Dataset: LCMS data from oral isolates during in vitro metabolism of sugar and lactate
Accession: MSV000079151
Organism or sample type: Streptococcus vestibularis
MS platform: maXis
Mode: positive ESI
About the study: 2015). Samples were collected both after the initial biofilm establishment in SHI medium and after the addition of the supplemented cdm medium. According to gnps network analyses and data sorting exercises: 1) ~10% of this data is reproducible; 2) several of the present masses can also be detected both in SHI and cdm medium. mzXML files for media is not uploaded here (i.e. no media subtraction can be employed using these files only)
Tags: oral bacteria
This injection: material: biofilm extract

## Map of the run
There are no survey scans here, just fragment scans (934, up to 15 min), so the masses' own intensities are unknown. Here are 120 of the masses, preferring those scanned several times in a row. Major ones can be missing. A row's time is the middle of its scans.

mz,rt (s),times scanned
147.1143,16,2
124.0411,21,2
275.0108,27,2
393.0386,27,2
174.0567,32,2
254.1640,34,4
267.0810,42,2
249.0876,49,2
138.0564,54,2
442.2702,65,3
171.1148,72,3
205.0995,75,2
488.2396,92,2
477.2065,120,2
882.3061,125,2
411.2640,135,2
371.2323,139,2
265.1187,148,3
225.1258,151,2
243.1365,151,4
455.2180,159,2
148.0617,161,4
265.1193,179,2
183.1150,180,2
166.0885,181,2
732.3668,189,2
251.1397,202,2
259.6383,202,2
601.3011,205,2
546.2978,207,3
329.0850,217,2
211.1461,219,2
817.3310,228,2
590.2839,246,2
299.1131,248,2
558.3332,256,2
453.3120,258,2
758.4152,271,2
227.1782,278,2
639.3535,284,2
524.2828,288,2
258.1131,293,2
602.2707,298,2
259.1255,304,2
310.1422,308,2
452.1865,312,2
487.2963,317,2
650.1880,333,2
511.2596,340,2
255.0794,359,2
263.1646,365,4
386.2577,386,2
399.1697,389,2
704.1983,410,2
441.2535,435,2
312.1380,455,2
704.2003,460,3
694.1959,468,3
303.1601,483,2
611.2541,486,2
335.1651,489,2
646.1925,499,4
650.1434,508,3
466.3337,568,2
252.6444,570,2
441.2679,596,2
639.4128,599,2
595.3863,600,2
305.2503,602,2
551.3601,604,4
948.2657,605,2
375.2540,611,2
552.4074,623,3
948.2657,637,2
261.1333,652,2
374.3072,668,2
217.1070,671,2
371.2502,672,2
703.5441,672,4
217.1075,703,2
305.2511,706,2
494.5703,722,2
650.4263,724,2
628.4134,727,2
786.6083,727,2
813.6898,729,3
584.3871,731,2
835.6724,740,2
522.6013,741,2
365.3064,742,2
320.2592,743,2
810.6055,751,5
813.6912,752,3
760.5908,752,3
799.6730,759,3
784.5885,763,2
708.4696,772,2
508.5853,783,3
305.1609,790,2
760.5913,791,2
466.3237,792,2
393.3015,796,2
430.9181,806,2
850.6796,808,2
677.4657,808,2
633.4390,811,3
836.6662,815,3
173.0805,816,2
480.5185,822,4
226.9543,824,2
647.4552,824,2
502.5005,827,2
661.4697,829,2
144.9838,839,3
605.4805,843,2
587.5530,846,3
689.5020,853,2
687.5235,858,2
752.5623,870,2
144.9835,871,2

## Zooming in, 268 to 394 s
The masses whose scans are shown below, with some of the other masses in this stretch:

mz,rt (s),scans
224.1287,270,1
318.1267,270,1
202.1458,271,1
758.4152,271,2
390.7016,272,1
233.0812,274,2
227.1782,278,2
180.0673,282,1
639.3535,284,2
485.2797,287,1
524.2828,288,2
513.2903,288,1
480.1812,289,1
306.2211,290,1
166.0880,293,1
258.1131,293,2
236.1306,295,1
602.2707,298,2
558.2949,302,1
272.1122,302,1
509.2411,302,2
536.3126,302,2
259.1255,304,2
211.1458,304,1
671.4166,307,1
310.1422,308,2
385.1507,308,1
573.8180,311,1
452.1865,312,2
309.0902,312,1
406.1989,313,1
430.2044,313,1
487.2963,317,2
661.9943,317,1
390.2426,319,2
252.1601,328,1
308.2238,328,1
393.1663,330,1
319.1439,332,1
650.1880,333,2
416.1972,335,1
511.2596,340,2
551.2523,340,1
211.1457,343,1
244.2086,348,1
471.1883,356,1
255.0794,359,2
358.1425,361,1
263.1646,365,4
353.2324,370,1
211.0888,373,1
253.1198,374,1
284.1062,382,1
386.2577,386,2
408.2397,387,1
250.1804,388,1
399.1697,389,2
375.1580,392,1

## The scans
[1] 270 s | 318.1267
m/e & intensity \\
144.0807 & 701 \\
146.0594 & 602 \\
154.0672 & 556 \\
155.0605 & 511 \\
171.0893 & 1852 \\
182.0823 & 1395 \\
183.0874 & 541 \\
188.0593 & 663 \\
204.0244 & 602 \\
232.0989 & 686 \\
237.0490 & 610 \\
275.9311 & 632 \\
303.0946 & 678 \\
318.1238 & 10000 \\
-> Candidate ion formulas, none certain: C16H17FN3O3+ 0.35.

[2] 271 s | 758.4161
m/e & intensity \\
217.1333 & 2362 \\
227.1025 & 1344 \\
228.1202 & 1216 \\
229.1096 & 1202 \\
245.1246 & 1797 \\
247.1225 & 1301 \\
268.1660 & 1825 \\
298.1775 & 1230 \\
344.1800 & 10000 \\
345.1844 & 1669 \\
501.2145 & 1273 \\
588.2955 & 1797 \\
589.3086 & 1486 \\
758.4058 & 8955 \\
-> Likely formula C37H55N7O10 ([M+H]+, ion C37H56N7O10+). This scan alone may not settle the call. Estimated probability 0.70.
Chance of each structure for C37H55N7O10 [M+H]+:
- 0.14 CC(NC(=O)C(N)C(C)C)C(=O)N1CCCC1C(=O)NC(Cc1ccccc1)C(=O)N1CCCC1C(=O)NC(CCC(=O)O)C(=O)NC(C(=O)O)C(C)C (in silico)
- 0.86 other
Fragment ions:
- 217.1333: C13H17N2O+
- 229.1096: C12H13N4O+
- 245.1246: C9H17N4O4+
- 247.1225: C17H15N2+
- 758.4058: precursor

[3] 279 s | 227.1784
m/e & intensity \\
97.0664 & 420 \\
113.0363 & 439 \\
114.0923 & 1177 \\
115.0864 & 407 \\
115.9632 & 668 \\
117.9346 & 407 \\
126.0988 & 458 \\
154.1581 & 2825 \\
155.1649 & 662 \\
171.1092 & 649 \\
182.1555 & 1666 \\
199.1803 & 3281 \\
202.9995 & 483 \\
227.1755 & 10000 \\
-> Likely formula C12H22N2O2 ([M+H]+, ion C12H23N2O2+). Estimated probability 0.90. Class: Carboxylic acids and derivatives. This scan alone may not settle the call.
Chance of each structure for C12H22N2O2 [M+H]+:
- 0.44 Cyclo(L-leucyl-leucyl), CC(C)CC1NC(=O)C(CC(C)C)NC1=O
- 0.05 Cyclo-(Leu-Ile), CCC(C)C1N=C(O)C(CC(C)C)N=C1O
- 0.04 cyclo(L-isoleucyl-isoleucyl), CCC(C)C1NC(=O)C(C(C)CC)NC1=O
- 0.47 other
Fragment ions:
- 97.0664: C6H9O+
- 114.0923: C6H12NO+
- 115.0864: C5H11N2O+
- 154.1581: C10H20N+ (C2H3NO2 lost)
- 182.1555: C11H20NO+ (CH3NO lost)
- 199.1803: C11H23N2O+ (CO lost)
- 227.1755: precursor

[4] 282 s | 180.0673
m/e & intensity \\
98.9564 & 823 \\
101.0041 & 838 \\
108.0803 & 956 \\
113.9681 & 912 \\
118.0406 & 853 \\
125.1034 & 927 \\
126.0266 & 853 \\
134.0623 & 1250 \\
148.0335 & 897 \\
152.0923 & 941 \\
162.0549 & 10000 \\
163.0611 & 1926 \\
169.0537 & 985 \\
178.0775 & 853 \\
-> Likely formula C9H9NO3 ([M+H]+, ion C9H10NO3+). Estimated probability 0.81.
Fragment ions:
- 108.0803: C7H10N+ (C2O3 lost)
- 162.0549: C9H8NO2+ (H2O lost)

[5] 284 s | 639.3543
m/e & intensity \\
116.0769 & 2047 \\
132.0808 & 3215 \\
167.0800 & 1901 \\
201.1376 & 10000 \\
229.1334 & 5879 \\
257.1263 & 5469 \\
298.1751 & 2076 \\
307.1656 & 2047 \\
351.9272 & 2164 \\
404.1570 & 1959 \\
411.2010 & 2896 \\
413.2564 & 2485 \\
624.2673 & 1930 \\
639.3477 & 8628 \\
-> No confident match or formula.

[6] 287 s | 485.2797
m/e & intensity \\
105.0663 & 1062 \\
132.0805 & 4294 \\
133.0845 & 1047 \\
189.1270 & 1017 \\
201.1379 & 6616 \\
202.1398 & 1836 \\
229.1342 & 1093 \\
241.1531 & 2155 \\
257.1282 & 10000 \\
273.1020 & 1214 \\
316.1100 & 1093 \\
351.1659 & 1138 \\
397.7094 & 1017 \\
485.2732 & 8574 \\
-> Candidate ion formulas, none certain: C23H41N4O5S+ 0.10.

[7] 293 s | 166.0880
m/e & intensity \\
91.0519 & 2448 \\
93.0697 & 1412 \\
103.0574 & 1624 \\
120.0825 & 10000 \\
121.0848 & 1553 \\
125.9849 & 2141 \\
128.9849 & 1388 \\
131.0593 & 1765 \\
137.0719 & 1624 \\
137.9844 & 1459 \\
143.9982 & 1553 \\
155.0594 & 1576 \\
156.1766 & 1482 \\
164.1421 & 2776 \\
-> Ion formula probably C9H12NO2+. Much of the strong signal is not assigned to this ion.

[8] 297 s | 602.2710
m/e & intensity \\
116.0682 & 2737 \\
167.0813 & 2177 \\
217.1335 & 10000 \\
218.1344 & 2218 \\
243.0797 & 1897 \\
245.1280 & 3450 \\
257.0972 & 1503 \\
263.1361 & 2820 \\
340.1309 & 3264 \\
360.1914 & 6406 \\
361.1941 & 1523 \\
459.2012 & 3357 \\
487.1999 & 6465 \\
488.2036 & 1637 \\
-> Likely formula C29H39N5O7S ([M+H]+, ion C29H40N5O7S+). Estimated probability 0.92. Class: Polypeptides. This scan alone may not settle the call.
Chance of each structure for C29H39N5O7S [M+H]+:
- 0.19 CSCCC(NC(=O)C1CCC(=O)N1)C(=O)N1CCCC1C(=O)NC(Cc1ccccc1)C(=O)N1CCCC1C(=O)O (in silico)
- 0.81 other
Fragment ions:
- 167.0813: C8H11N2O2+
- 217.1335: C13H17N2O+
- 245.1280: C14H17N2O2+

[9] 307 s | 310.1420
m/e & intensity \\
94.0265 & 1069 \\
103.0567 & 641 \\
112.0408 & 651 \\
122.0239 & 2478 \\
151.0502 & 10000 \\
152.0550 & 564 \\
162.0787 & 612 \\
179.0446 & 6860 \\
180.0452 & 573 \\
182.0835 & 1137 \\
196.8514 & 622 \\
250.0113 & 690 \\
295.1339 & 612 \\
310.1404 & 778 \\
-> Fragments with one fitting formula: 112.0408 C5H6NO2+. Candidate ion formulas, none certain: C14H20N3O5+ 0.11.

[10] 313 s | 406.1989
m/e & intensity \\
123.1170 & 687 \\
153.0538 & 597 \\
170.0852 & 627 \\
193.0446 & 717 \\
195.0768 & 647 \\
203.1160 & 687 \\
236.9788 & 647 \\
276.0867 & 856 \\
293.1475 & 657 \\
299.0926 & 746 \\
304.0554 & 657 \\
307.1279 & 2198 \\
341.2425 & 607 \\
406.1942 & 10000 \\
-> Precursor loses C8H13NO5 to 203.1160. Candidate ion formulas, none certain: C20H28N3O6+ 0.10.

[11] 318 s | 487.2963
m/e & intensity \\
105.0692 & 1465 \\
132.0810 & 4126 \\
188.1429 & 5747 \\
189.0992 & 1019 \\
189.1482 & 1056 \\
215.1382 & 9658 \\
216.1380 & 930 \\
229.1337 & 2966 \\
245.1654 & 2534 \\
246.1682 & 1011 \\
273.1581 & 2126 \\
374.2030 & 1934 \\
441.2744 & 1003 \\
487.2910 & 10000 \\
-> Likely formula C26H38N4O5 ([M+H]+, ion C26H39N4O5+). Estimated probability 0.74.
Fragment ions:
- 105.0692: C8H9+
- 132.0810: C9H10N+
- 188.1429: C13H18N+
- 215.1382: C10H19N2O3+
- 216.1380: C14H18NO+
- 229.1337: C14H17N2O+
- 245.1654: C15H21N2O+
- 374.2030: C20H28N3O4+
- 487.2910: precursor

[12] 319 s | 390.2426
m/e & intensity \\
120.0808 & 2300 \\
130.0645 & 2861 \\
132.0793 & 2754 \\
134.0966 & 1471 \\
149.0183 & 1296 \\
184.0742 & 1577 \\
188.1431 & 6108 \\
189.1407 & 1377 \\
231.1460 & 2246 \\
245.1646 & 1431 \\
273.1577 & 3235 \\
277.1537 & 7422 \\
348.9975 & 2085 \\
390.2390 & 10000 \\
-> Ion formula probably C21H32N3O4+. This scan alone may not settle the call. Estimated probability 0.73.
Fragment ions:
- 120.0808: C8H10N+
- 130.0645: C9H8N+
- 132.0793: C9H10N+
- 134.0966: C9H12N+
- 188.1431: C13H18N+
- 245.1646: C15H21N2O+
- 273.1577: C16H21N2O2+
- 277.1537: C15H21N2O3+
- 390.2390: precursor

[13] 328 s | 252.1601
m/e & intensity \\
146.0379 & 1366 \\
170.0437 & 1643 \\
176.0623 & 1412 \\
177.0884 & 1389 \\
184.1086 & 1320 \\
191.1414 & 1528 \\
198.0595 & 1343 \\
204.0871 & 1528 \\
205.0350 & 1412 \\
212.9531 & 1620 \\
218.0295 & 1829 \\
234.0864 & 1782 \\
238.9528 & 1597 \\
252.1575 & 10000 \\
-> Ion formula probably C12H23NNaO3+. This ion alone may not settle the call. Much of the strong signal is not assigned to this ion.

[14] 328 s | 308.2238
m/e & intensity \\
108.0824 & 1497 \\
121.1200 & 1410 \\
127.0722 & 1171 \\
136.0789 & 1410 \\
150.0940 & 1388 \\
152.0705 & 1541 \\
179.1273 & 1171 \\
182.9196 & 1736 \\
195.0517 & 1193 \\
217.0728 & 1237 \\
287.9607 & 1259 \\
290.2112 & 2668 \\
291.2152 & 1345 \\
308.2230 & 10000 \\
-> Ion formula probably C18H30NO3+. Much of the strong signal is not assigned to this ion.

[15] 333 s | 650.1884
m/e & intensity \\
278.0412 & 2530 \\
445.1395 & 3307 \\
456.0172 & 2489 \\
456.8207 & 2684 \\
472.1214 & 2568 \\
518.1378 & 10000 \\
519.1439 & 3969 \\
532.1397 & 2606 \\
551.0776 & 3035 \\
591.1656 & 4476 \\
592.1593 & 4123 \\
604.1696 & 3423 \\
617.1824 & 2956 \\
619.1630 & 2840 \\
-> Precursor loses C5H8O4 to 518.1378. Candidate ion formulas, none certain: C33H32NO13+ 0.17.

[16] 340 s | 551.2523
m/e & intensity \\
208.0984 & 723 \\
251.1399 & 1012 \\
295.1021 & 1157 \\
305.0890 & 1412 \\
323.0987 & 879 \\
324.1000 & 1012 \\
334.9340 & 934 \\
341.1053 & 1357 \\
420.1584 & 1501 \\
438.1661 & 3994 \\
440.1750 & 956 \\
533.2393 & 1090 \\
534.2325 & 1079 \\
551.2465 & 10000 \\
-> Precursor loses H2O to 533.2393. Candidate ion formulas, none certain: C29H35N4O7+ 0.09.

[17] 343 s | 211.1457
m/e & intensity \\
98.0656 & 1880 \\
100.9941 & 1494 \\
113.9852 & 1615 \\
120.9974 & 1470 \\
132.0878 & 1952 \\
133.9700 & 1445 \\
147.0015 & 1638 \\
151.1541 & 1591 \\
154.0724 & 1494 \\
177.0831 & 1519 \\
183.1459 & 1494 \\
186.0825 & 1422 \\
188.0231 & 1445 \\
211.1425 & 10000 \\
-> Ion formula probably C11H19N2O2+. This scan alone may not settle the call. Much of the strong signal is not assigned to this ion.

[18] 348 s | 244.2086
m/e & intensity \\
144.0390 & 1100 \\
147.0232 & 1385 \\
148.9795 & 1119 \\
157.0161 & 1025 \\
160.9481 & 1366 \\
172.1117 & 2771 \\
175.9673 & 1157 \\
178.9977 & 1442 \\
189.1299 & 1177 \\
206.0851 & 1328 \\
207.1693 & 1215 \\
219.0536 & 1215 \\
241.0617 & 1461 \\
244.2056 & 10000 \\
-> Ion formula probably C17H26N+. This scan alone may not settle the call. Much of the strong signal is not assigned to this ion.

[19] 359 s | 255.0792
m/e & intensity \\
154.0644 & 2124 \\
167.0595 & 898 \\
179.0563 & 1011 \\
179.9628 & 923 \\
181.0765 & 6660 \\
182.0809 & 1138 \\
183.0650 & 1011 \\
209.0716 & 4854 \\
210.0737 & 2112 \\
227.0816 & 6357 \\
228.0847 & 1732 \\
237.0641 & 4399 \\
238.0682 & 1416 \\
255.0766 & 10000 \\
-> Likely formula C14H10N2O3 ([M+H]+, ion C14H11N2O3+). This scan alone may not settle the call. Estimated probability 0.78.
Fragment ions:
- 154.0644: C11H8N+
- 167.0595: C11H7N2+ (C3H4O3 lost)
- 181.0765: C12H9N2+ (C2H2O3 lost)
- 209.0716: C13H9N2O+ (CH2O2 lost)
- 227.0816: C13H11N2O2+ (CO lost)
- 237.0641: C14H9N2O2+ (H2O lost)
- 255.0766: precursor

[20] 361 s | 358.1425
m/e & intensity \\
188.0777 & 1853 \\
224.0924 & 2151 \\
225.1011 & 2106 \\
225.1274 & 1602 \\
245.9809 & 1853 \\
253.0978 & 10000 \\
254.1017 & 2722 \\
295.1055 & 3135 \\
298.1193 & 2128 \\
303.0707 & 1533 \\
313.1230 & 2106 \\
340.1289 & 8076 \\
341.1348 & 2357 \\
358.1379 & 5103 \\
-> Precursor loses H2O to 340.1289, C2H4O2 to 298.1193. Candidate ion formulas, none certain: C18H20N3O5+ 0.62. Top candidate: [M+H]+ of C18H19N3O5. Assuming C18H20N3O5+: peaks explained: 340.1289 C18H18N3O4+, 298.1193 C16H16N3O3+, 295.1055 C17H15N2O3+, 253.0978 C15H13N2O2+, 225.1274 C16H17O+, 225.1011 C14H13N2O+, 224.0924 C11H14NO4+.

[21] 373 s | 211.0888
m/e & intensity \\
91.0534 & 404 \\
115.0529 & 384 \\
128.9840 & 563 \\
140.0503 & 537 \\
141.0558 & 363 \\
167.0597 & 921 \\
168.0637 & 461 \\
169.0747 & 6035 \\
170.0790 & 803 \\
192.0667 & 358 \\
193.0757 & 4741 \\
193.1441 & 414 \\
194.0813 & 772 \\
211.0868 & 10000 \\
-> [M+H]+ of C13H10N2O, probably 1-acetyl beta carboline, CC(=O)c1nccc2c1[nH]c1ccccc12. Estimated probability 0.89. Class: Harmala alkaloids.
Chance of each structure for C13H10N2O [M+H]+:
- 0.89 1-acetyl beta carboline, CC(=O)c1nccc2c1[nH]c1ccccc12
- 0.11 other
Fragment ions:
- 91.0534: C7H7+
- 115.0529: C9H7+ (C4H4N2O lost)
- 140.0503: C10H6N+ (C3H5NO lost)
- 167.0597: C11H7N2+ (C2H4O lost)
- 169.0747: C11H9N2+ (C2H2O lost)
- 193.0757: C13H9N2+ (H2O lost)
- 211.0868: precursor

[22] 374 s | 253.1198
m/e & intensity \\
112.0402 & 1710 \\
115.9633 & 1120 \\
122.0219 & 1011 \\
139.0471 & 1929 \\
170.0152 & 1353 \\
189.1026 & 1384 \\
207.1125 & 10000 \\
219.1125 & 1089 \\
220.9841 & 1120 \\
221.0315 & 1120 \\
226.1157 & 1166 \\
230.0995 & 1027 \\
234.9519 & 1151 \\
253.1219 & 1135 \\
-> Likely formula C12H16N2O4 ([M+H]+, ion C12H17N2O4+). Estimated probability 0.78.
Fragment ions:
- 112.0402: C5H6NO2+
- 122.0219: C6H4NO2+
- 189.1026: C11H13N2O+ (CH2O2 + H2O lost)
- 207.1125: C11H15N2O2+ (CH2O2 lost)

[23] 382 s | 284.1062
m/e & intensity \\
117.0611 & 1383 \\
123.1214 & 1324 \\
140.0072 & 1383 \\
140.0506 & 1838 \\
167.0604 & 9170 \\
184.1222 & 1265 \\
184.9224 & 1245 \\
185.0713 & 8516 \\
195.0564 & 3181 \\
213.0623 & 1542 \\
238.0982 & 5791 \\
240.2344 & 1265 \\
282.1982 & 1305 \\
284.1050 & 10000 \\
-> Ion formula probably C15H14N3O3+. Estimated probability 0.57.
Chance of each structure for C15H13N3O3 [M+H]+:
- 0.38 2-(9H-pyrido[3,4-b]indole-3-carbonylamino)propanoic acid, CC(NC(=O)c1cc2c(cn1)[nH]c1ccccc12)C(=O)O
- 0.62 other
Fragment ions:
- 140.0072: C4H2N3O3+
- 140.0506: C10H6N+
- 167.0604: C11H7N2+
- 185.0713: C11H9N2O+ (C4H5NO2 lost)
- 195.0564: C12H7N2O+ (C3H7NO2 lost)
- 238.0982: C14H12N3O+ (CH2O2 lost)
- 284.1050: precursor

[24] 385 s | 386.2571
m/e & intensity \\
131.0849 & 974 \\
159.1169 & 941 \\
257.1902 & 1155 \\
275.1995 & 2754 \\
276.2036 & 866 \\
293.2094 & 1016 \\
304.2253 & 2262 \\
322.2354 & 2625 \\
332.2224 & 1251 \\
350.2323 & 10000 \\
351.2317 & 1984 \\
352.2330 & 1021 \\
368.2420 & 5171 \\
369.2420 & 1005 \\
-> Likely formula C20H35NO6 ([M+H]+, ion C20H36NO6+). Estimated probability 0.96.
Fragment ions:
- 131.0849: C10H11+
- 159.1169: C12H15+
- 257.1902: C18H25O+
- 275.1995: C18H27O2+
- 293.2094: C18H29O3+ (C2H7NO3 lost)
- 304.2253: C19H30NO2+
- 322.2354: C19H32NO3+ (CH2O2 + H2O lost)
- 332.2224: C20H30NO3+ (3 H2O lost)
- 350.2323: C20H32NO4+ (2 H2O lost)
- 368.2420: C20H34NO5+ (H2O lost)

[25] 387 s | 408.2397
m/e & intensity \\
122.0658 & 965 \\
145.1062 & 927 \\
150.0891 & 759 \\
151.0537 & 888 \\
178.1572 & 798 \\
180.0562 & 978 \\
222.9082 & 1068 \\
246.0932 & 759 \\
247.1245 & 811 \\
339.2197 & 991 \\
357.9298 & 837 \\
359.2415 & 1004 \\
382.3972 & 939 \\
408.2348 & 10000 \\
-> Comes out with scan 24, and together they fit one molecule, C20H35NO6, as [M+H]+ there and [M+Na]+ here. That would make the ion C20H35NNaO6+.

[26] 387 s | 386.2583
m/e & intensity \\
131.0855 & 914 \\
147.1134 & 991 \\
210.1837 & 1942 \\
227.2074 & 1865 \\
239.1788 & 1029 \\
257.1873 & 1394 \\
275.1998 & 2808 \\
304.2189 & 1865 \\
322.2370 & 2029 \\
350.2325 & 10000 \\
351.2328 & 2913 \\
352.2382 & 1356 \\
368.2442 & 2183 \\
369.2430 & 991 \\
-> Likely formula C20H35NO6 ([M+H]+, ion C20H36NO6+). Estimated probability 0.89.
Fragment ions:
- 131.0855: C10H11+
- 210.1837: C13H24NO+
- 239.1788: C18H23+
- 257.1873: C18H25O+
- 275.1998: C18H27O2+
- 322.2370: C19H32NO3+ (CH2O2 + H2O lost)
- 350.2325: C20H32NO4+ (2 H2O lost)
- 368.2442: C20H34NO5+ (H2O lost)

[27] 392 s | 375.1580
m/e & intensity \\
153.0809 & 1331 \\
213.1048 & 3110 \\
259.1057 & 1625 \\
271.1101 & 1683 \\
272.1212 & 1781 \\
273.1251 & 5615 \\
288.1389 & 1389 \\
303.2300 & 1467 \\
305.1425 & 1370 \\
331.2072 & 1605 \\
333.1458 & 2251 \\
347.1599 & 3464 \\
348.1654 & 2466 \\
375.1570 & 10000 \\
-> Precursor loses CO to 347.1599, C2H2O to 333.1458, C6H10O5 to 213.1048.

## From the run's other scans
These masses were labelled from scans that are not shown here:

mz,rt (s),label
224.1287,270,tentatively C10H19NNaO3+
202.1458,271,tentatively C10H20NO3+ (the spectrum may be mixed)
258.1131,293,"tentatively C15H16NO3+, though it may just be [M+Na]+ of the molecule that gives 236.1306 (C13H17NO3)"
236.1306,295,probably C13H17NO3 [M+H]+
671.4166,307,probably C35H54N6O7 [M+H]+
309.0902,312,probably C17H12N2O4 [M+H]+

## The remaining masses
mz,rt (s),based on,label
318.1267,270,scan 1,unknown
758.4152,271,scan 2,probably C37H55N7O10 [M+H]+
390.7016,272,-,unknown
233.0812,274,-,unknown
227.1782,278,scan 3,probably C12H22N2O2 [M+H]+
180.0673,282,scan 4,probably C9H9NO3 [M+H]+
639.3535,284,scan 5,unknown
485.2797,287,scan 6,unknown
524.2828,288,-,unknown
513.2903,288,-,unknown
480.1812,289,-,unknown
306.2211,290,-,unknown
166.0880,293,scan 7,tentatively C9H12NO2+ (the spectrum may be mixed)
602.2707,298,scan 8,probably C29H39N5O7S [M+H]+
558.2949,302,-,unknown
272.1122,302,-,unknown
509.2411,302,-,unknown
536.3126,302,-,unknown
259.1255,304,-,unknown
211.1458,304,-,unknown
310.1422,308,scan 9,unknown
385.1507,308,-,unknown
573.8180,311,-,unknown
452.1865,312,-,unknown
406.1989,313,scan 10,unknown
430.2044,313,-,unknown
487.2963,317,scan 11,probably C26H38N4O5 [M+H]+
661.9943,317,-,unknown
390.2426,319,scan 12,tentatively C21H32N3O4+
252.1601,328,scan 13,tentatively C12H23NNaO3+ (the spectrum may be mixed)
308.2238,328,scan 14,tentatively C18H30NO3+ (the spectrum may be mixed)
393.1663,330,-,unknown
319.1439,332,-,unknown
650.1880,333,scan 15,unknown
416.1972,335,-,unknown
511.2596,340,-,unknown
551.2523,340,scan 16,unknown
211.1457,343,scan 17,tentatively C11H19N2O2+ (the spectrum may be mixed)
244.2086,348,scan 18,tentatively C17H26N+ (the spectrum may be mixed)
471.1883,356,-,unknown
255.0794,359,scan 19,probably C14H10N2O3 [M+H]+
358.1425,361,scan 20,unknown
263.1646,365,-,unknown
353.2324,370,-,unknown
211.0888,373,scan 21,"likely 1-acetyl beta carboline, C13H10N2O [M+H]+"
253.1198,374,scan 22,probably C12H16N2O4 [M+H]+
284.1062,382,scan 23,tentatively C15H14N3O3+
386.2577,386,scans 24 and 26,probably C20H35NO6 [M+H]+
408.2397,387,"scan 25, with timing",probably [M+Na]+ of the molecule that gives 386.2577 (C20H35NO6)
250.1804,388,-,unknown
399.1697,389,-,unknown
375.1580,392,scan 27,unknown

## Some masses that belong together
- At 386 s, 2 masses probably come from one molecule, C20H35NO6: 386.2577 [M+H]+ and 408.2397 [M+Na]+.